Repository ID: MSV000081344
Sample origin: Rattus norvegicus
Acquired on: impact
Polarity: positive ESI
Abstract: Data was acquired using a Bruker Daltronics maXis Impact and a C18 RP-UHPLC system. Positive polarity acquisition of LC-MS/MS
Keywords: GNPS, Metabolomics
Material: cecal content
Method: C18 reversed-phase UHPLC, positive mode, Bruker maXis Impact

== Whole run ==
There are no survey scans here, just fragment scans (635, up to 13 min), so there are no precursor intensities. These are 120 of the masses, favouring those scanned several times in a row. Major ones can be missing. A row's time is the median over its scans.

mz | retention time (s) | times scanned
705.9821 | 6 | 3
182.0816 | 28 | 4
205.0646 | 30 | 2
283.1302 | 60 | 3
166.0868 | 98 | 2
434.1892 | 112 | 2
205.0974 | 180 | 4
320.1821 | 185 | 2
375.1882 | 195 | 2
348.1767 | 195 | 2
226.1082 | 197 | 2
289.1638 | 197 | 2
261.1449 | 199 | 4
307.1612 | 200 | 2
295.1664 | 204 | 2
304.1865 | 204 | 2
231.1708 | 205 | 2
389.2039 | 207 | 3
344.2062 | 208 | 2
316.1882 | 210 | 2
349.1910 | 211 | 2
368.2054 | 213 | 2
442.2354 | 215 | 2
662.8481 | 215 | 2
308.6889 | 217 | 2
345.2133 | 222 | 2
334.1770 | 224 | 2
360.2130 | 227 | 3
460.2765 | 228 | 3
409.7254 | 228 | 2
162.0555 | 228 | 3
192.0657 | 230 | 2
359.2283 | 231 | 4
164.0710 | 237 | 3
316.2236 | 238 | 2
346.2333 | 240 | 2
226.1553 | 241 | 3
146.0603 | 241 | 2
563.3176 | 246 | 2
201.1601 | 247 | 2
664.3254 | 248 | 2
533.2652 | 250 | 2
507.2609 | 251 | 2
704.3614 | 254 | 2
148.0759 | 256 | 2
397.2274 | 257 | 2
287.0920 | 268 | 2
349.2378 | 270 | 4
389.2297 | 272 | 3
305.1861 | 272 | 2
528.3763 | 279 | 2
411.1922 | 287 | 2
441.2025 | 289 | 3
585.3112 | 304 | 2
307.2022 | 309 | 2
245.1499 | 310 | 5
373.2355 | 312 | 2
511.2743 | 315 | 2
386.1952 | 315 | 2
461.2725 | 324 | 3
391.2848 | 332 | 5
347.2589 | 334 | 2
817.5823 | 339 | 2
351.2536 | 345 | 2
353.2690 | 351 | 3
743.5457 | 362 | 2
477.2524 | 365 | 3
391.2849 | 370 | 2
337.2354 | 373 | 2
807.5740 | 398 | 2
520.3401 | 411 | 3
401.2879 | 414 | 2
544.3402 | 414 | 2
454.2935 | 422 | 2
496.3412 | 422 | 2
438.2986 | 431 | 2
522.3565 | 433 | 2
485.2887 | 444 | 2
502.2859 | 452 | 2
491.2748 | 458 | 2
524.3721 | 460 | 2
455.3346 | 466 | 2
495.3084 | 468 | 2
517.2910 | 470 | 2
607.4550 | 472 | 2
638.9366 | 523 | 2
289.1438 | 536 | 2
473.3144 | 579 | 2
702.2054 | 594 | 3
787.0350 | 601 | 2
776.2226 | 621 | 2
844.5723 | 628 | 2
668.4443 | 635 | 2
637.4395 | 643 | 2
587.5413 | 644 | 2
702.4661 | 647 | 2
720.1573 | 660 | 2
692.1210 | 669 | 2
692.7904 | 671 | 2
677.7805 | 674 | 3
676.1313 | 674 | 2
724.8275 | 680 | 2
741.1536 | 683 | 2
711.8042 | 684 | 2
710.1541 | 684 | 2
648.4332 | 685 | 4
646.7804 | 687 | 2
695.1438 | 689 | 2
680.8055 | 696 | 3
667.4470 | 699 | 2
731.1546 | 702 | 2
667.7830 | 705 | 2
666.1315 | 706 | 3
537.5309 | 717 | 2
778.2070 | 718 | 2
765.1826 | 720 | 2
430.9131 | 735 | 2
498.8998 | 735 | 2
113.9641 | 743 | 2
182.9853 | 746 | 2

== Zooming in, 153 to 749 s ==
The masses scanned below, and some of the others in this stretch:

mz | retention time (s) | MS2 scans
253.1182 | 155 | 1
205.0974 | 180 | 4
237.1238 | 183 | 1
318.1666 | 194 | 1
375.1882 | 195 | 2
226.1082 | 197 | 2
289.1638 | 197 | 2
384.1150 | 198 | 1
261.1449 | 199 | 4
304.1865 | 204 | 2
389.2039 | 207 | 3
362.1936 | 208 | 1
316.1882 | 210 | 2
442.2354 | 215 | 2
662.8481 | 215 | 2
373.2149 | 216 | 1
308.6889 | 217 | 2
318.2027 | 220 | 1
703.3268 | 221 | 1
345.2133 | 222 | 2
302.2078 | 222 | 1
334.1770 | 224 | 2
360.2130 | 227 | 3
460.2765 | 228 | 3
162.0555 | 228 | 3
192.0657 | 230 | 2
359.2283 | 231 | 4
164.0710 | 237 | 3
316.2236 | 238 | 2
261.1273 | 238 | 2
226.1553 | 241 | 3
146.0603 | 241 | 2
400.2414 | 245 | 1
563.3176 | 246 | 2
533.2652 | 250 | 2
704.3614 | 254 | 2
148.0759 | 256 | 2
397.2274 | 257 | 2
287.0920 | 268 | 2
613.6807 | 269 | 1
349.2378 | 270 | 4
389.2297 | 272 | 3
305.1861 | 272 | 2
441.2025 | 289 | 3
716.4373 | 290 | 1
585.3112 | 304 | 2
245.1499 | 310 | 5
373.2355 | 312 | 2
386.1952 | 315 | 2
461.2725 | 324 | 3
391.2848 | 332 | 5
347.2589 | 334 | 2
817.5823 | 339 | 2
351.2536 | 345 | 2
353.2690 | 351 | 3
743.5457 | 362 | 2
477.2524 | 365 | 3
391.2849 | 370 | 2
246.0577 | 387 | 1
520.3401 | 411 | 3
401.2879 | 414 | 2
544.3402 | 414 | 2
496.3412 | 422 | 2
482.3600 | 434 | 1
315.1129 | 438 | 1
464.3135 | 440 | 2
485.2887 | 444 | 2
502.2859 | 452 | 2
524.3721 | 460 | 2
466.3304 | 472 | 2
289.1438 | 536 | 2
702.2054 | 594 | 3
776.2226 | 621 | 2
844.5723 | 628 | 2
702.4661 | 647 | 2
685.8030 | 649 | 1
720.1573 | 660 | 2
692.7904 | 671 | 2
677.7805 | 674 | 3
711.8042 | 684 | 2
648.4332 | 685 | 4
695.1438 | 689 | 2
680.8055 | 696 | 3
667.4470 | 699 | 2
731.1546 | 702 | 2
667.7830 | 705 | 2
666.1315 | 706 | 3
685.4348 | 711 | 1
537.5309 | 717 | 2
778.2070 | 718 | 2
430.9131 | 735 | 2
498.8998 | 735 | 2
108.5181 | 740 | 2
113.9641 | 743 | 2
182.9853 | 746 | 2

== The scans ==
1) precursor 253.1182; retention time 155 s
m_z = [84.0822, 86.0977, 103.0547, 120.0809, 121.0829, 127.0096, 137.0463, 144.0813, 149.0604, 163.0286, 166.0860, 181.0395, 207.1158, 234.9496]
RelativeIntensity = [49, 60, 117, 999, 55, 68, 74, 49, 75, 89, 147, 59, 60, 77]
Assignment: Fragment formulas: 166.0860 C9H12NO2+, 120.0809 C8H10N+. Ion C12H17N2O4+, likely [M+H]+ of C12H16N2O4; structure open. Likely class: Carboxylic acids and derivatives.
Chance of each structure for C12H16N2O4 [M+H]+: 0.10 Ser-phe, NC(CO)C(=O)NC(Cc1ccccc1)C(=O)O; 0.05 H-Phe-Ser-OH, NC(Cc1ccccc1)C(=O)NC(CO)C(=O)O; 0.85 other

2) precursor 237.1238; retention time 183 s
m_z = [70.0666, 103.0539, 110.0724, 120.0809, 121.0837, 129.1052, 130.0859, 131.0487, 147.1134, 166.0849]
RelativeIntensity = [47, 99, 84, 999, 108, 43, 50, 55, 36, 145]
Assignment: Fragment formulas: 131.0487 C9H7O+, 120.0809 C8H10N+, 103.0539 C8H7+. Ion C12H17N2O3+, likely [M+H]+ of C12H16N2O3; structure open. Likely class: Carboxylic acids and derivatives.

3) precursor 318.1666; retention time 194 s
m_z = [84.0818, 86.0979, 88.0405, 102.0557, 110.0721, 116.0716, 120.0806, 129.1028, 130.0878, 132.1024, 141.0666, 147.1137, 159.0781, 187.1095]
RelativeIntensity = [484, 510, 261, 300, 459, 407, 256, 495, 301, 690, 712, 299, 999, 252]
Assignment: Assigned ions: 141.0666 C6H9N2O2+, 132.1024 C6H14NO2+. Ion C13H24N3O6+, likely [M+H]+ of C13H23N3O6; structure open.
Chance of each structure for C13H23N3O6 [M+H]+: 0.11 Gly-Glu-Leu, CC(C)CC(NC(=O)C(CCC(=O)O)NC(=O)CN)C(=O)O; 0.08 Gly-Glu-Ile, CCC(C)C(NC(=O)C(CCC(=O)O)NC(=O)CN)C(=O)O; 0.81 other

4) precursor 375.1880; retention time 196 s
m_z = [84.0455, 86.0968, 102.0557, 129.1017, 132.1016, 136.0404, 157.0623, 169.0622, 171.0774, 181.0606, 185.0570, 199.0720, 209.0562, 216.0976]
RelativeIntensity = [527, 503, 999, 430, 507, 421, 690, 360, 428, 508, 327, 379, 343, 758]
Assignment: Ion formula probably C15H27N4O7+.
Chance of each structure for C15H26N4O7 [M+H]+: 0.08 Asn-Glu-Ile, CCC(C)C(NC(=O)C(CCC(=O)O)NC(=O)C(N)CC(N)=O)C(=O)O; 0.04 Asn-Glu-Leu, CC(C)CC(NC(=O)C(CCC(=O)O)NC(=O)C(N)CC(N)=O)C(=O)O; 0.88 other

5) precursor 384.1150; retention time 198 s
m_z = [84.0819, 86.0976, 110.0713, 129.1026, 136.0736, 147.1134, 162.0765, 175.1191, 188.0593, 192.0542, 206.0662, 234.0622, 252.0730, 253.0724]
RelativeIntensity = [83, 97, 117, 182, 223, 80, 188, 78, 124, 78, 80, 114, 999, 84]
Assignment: C14H17N5O8, seen as [M+H]+; assigned to S-N6-succinyladenosine, O=C(O)CC(Nc1ncnc2c1ncn2C1OC(CO)C(O)C1O)C(=O)O. Likely class: Purine nucleosides.
Chance of each structure for C14H17N5O8 [M+H]+: 0.90 S-N6-succinyladenosine, O=C(O)CC(Nc1ncnc2c1ncn2C1OC(CO)C(O)C1O)C(=O)O; 0.10 other

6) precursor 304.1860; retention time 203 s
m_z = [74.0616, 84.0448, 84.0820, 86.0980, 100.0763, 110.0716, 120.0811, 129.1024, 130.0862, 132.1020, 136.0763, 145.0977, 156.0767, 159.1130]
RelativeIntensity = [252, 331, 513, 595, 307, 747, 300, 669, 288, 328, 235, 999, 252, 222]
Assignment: Assigned ions: 145.0977 C6H13N2O2+, 129.1024 C6H13N2O+, 110.0716 C5H8N3+, 84.0820 C5H10N+. Ion C13H26N3O5+, likely [M+H]+ of C13H25N3O5; structure open.
Chance of each structure for C13H25N3O5 [M+H]+: 0.07 Thr-Ala-Leu, CC(C)CC(NC(=O)C(C)NC(=O)C(N)C(C)O)C(=O)O; 0.06 Thr-Ala-Ile, CCC(C)C(NC(=O)C(C)NC(=O)C(N)C(C)O)C(=O)O; 0.87 other

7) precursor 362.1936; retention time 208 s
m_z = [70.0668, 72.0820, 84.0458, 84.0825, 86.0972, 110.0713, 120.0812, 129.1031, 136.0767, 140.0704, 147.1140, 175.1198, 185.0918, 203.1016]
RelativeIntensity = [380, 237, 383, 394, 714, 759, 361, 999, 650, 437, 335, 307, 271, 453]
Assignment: Peaks explained: 136.0767 C8H10NO+, 129.1031 C6H13N2O+, 110.0713 C5H8N3+, 86.0972 C5H12N+. Ion C15H28N3O7+, likely [M+H]+ of C15H27N3O7; structure open.

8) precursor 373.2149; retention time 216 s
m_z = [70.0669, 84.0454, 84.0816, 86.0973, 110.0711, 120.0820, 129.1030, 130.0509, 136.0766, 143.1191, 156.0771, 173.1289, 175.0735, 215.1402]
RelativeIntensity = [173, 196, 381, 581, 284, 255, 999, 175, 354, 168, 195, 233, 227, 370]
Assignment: Low-mass fragments fit 136.0766 C8H10NO+, 129.1030 C6H13N2O+, 110.0711 C5H8N3+, 86.0973 C5H12N+, 84.0816 C5H10N+. Commonly read as 136.0766 (tyrosine immonium), 110.0711 (histidine immonium), 86.0973 (leucine or isoleucine immonium), though other structures fit. No formula scored well. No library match.

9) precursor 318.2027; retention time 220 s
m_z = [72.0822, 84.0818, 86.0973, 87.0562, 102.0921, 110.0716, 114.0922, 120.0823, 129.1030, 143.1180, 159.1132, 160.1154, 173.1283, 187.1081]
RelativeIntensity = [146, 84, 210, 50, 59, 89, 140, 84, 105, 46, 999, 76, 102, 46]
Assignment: Ion C14H28N3O5+, likely [M+H]+ of C14H27N3O5; structure open. Likely class: Carboxylic acids and derivatives.
Chance of each structure for C14H27N3O5 [M+H]+: 0.14 Ser-Val-Leu, CC(C)CC(NC(=O)C(NC(=O)C(N)CO)C(C)C)C(=O)O; 0.07 Ser-Val-Ile, CCC(C)C(NC(=O)C(NC(=O)C(N)CO)C(C)C)C(=O)O; 0.79 other

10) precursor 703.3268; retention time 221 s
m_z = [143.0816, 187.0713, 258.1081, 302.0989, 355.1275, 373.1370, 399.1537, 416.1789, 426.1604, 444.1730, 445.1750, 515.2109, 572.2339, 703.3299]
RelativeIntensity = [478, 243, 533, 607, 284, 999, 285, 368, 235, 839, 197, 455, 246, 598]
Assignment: Ion C28H47N8O13+, likely [M+H]+ of C28H46N8O13; structure open. Likely class: Polypeptides.

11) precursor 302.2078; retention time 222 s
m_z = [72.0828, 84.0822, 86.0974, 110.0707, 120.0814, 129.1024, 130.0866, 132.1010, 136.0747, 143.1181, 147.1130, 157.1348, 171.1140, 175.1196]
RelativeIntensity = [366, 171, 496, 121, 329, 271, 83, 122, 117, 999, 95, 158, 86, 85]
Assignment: Ion C14H28N3O4+, likely [M+H]+ of C14H27N3O4; structure open.
Chance of each structure for C14H27N3O4 [M+H]+: 0.19 Ala-Val-Leu, CC(C)CC(NC(=O)C(NC(=O)C(C)N)C(C)C)C(=O)O; 0.11 Ala-Val-Ile, CCC(C)C(NC(=O)C(NC(=O)C(C)N)C(C)C)C(=O)O; 0.70 other

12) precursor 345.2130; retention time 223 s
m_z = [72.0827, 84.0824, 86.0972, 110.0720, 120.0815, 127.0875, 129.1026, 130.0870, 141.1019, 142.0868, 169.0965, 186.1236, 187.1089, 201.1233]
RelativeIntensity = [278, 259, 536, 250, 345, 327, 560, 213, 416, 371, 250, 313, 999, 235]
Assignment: Assigned product ions: 187.1089 C8H15N2O3+, 141.1019 C7H13N2O+, 129.1026 C6H13N2O+, 86.0972 C5H12N+. Ion C15H29N4O5+, likely [M+H]+ of C15H28N4O5; structure open.

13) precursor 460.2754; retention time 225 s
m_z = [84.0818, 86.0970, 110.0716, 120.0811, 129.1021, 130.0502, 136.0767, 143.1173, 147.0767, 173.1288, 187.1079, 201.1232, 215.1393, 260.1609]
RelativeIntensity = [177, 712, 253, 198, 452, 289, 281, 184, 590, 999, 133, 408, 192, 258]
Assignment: Ion C20H38N5O7+, likely [M+H]+ of C20H37N5O7; structure open.

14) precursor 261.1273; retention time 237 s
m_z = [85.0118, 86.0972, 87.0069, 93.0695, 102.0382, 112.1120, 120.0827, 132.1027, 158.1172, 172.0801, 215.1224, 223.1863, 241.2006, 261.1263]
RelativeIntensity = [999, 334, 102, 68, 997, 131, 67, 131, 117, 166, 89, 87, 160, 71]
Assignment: Low-mass fragments fit 132.1027 C6H14NO2+, 112.1120 C7H14N+, 93.0695 C7H9+, 86.0972 C5H12N+. Commonly read as 86.0972 (leucine or isoleucine immonium), though other structures fit. No formula scored well. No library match.

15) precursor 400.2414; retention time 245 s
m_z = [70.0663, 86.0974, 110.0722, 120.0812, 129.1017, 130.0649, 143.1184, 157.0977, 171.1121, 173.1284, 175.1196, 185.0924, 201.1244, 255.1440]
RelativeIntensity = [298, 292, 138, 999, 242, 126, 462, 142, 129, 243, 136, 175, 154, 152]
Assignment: Low-mass fragments fit 157.0977 C7H13N2O2+, 143.1184 C7H15N2O+, 130.0649 C9H8N+, 120.0812 C8H10N+. Commonly read as 120.0812 (phenylalanine immonium), though other structures fit. No formula scored well. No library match.

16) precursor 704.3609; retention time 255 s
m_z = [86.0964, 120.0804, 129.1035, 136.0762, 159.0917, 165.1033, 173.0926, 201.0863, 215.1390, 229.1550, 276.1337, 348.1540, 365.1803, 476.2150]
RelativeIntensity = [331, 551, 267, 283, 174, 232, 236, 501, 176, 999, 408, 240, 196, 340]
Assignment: Ion C33H50N7O10+, likely [M+H]+ of C33H49N7O10; structure open. This scan alone may not settle the call.

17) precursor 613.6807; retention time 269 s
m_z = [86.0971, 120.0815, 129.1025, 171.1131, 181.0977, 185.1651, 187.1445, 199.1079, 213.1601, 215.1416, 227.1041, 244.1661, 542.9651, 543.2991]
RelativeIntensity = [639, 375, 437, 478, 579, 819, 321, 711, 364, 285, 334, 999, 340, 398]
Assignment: Low-mass fragments fit 129.1025 C6H13N2O+, 120.0815 C8H10N+, 86.0971 C5H12N+. Commonly read as 120.0815 (phenylalanine immonium), 86.0971 (leucine or isoleucine immonium), though other structures fit. No formula scored well. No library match.

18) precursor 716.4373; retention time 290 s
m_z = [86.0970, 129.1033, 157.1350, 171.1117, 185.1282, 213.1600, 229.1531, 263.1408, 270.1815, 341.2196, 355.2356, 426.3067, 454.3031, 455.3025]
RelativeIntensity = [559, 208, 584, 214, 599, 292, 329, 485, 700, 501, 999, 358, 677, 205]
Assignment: Assigned product ions: 454.3031 C22H40N5O5+, 355.2356 C17H31N4O4+, 270.1815 C13H24N3O3+. Ion C33H62N7O8S+, likely [M+H]+ of C33H61N7O8S; structure open. Likely class: Carboxylic acids and derivatives.
Chance of each structure for C33H61N7O8S [M+H]+: 0.12 CCC(C)C(NC(=O)C(C)NC(=O)C(CCCCNC(C)=O)NC(=O)C(N)C(C)C)C(=O)NC(C(=O)NC(CCSC)C(=O)O)C(C)CC (in silico); 0.88 other

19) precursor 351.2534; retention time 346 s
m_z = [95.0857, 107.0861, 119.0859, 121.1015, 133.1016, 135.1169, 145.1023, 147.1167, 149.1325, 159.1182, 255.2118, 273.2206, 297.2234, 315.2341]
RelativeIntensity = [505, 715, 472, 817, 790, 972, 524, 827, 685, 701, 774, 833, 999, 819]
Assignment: Losses from the precursor: 3 H2O to 297.2234. Ion C21H35O4+, likely [M+H]+ of C21H34O4; structure open.

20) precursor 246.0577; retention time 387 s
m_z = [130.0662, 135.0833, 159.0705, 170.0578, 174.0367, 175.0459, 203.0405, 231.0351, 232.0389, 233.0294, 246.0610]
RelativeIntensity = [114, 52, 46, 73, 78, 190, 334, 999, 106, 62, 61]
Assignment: Likely metal adduct ion.

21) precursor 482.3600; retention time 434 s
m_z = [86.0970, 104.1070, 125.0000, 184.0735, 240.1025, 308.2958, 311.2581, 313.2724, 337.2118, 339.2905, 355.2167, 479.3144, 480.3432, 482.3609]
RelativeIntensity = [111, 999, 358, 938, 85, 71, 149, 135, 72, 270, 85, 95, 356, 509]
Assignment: Probably LPC O-16:0, C24H52NO6P, as [M+H]+.

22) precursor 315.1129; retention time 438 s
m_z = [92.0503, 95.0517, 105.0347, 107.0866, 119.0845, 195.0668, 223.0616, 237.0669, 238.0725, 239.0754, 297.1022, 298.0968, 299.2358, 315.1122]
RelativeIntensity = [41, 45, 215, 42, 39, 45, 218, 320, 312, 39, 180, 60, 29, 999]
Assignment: Losses from the precursor: H2O to 297.1022, C6H6 to 237.0669. Low-mass fragments fit 92.0503 C6H6N+. No formula scored well. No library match.

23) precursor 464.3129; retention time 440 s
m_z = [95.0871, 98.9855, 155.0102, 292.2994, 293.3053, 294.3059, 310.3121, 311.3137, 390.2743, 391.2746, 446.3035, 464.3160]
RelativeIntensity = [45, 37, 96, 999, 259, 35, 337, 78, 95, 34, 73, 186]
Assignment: Ion C23H47NO6P+, likely [M+H]+ of C23H46NO6P; structure open.

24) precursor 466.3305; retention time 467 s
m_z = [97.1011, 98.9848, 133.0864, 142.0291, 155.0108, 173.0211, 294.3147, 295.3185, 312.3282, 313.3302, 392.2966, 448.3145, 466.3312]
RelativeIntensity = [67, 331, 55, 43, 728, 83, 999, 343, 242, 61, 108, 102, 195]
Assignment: Ion formula C23H49NO6P+; adduct and structure open.

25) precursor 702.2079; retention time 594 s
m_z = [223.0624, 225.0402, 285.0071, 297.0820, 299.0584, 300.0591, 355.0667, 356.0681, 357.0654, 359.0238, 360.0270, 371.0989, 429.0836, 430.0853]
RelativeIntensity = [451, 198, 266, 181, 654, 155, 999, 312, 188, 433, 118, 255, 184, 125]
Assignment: Likely siloxane background ion.

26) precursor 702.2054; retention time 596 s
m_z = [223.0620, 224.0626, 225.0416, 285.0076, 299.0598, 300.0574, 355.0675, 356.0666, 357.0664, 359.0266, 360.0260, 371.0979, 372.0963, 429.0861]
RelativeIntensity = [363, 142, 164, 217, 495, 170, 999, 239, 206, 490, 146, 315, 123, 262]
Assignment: Likely siloxane background ion.

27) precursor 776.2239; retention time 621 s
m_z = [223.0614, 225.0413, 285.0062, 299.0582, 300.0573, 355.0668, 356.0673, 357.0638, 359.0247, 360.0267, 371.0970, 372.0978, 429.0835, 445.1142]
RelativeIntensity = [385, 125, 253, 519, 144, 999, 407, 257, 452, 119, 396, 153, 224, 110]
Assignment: Likely siloxane background ion.

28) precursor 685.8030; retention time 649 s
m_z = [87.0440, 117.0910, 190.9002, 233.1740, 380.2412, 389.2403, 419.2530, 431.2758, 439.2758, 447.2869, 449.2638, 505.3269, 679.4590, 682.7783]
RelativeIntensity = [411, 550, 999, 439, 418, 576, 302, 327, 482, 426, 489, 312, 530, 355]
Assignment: Low-mass fragments fit 87.0440 C4H7O2+. No formula scored well. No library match.

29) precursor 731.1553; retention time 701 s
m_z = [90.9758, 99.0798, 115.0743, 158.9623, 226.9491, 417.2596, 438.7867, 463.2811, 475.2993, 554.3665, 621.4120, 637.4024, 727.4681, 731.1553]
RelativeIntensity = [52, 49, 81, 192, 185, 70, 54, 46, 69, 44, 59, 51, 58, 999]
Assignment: No formula scored well. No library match.

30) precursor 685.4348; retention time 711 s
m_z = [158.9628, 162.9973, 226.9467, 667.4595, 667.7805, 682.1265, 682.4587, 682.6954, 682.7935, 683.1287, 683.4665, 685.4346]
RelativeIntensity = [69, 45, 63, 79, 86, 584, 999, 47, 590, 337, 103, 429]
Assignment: Ion formula probably C42H63NaO4P+. This ion alone may not settle the call. Much of the strong signal is not assigned to this ion.

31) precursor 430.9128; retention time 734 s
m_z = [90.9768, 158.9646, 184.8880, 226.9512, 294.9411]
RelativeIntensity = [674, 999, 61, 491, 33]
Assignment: Likely salt cluster ion.

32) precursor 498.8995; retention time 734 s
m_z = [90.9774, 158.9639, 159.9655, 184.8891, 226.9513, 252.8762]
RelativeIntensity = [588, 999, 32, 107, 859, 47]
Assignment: Likely salt cluster ion.

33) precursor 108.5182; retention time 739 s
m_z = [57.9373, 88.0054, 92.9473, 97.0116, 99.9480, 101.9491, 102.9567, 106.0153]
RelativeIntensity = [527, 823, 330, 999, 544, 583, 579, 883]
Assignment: Likely inorganic or metal-containing ion. This scan alone may not settle the call.

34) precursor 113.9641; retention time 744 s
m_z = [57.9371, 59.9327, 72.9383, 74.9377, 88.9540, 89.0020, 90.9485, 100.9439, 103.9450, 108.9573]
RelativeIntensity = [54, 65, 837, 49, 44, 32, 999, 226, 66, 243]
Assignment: Likely inorganic or metal-containing ion.

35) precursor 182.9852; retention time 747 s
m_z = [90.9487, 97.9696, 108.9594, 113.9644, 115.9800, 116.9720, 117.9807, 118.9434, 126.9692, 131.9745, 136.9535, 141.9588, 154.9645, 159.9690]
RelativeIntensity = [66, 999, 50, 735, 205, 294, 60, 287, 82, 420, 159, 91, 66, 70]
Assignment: Likely inorganic or metal-containing ion.

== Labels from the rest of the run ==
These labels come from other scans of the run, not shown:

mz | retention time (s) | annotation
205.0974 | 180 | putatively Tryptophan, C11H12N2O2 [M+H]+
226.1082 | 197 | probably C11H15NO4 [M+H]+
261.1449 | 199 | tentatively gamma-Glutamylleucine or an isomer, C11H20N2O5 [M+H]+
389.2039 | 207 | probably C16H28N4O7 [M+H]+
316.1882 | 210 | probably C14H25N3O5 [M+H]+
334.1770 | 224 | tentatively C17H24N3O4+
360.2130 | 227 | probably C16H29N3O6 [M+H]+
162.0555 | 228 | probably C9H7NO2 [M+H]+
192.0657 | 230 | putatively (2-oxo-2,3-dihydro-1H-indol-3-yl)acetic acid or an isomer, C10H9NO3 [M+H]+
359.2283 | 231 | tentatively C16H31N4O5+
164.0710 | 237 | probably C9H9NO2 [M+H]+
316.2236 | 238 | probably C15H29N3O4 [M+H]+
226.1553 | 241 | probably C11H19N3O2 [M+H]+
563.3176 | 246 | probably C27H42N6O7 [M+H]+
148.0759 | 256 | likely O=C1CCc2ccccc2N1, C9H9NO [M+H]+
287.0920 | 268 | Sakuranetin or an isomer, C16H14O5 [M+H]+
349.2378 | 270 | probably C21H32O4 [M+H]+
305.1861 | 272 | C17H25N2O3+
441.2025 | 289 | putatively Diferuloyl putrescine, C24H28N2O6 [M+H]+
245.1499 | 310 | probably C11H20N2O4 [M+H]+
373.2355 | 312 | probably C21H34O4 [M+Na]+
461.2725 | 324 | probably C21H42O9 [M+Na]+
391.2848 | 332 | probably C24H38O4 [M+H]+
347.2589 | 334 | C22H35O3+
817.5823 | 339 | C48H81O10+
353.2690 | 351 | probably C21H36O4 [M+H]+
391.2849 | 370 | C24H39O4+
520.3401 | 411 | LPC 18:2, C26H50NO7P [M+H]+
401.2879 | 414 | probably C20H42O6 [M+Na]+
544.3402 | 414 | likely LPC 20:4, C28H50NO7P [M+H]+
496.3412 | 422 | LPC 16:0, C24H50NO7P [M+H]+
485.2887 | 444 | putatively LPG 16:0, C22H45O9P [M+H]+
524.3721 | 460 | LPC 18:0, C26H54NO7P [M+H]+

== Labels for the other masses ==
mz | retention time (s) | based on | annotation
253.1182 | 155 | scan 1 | probably C12H16N2O4 [M+H]+
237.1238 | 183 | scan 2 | probably C12H16N2O3 [M+H]+
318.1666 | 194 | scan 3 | probably C13H23N3O6 [M+H]+
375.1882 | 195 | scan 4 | tentatively C15H27N4O7+
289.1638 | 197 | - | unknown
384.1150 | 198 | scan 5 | S-N6-succinyladenosine, C14H17N5O8 [M+H]+
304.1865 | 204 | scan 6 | probably C13H25N3O5 [M+H]+
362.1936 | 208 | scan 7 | probably C15H27N3O7 [M+H]+
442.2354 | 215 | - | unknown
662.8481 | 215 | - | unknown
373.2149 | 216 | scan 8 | unknown
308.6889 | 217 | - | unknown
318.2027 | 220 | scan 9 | probably C14H27N3O5 [M+H]+
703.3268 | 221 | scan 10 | probably C28H46N8O13 [M+H]+
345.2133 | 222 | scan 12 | probably C15H28N4O5 [M+H]+
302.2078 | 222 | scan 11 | probably C14H27N3O4 [M+H]+
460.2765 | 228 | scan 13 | probably C20H37N5O7 [M+H]+
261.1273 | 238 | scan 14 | unknown
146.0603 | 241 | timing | probably [M+H-H2O]+ of the molecule that gives 164.0710 (C9H9NO2)
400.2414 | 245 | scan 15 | unknown
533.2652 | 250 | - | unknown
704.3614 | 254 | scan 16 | probably C33H49N7O10 [M+H]+
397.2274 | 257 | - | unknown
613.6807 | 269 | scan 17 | unknown
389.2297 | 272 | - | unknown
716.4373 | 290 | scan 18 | probably C33H61N7O8S [M+H]+
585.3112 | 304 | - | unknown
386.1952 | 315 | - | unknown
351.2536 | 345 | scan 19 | probably C21H34O4 [M+H]+
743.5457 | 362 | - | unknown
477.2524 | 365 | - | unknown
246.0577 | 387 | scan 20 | probably a metal adduct ion
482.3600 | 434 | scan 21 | likely LPC O-16:0, C24H52NO6P [M+H]+
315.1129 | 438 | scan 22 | unknown
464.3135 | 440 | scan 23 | probably C23H46NO6P [M+H]+
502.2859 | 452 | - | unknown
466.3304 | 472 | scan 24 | probably C23H49NO6P+
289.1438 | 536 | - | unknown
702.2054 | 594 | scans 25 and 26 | probably a siloxane background ion
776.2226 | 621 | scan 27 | probably a siloxane background ion
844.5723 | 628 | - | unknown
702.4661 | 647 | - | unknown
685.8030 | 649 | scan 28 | unknown
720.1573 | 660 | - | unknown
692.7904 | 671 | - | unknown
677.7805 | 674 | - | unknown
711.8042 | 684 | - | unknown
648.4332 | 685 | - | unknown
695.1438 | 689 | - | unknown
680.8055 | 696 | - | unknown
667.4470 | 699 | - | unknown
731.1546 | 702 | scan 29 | unknown
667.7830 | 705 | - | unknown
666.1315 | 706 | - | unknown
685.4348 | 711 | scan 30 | tentatively C42H63NaO4P+ (the spectrum may be mixed)
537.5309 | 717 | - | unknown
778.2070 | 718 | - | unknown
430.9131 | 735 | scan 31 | probably a salt cluster ion
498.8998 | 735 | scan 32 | probably a salt cluster ion
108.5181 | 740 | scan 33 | probably an inorganic or metal-containing ion
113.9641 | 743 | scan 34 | probably an inorganic or metal-containing ion
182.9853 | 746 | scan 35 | probably an inorganic or metal-containing ion

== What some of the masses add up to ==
- At 237 s, 2 masses probably come from one molecule, C9H9NO2: 164.0710 [M+H]+ and 146.0603 [M+H-H2O]+.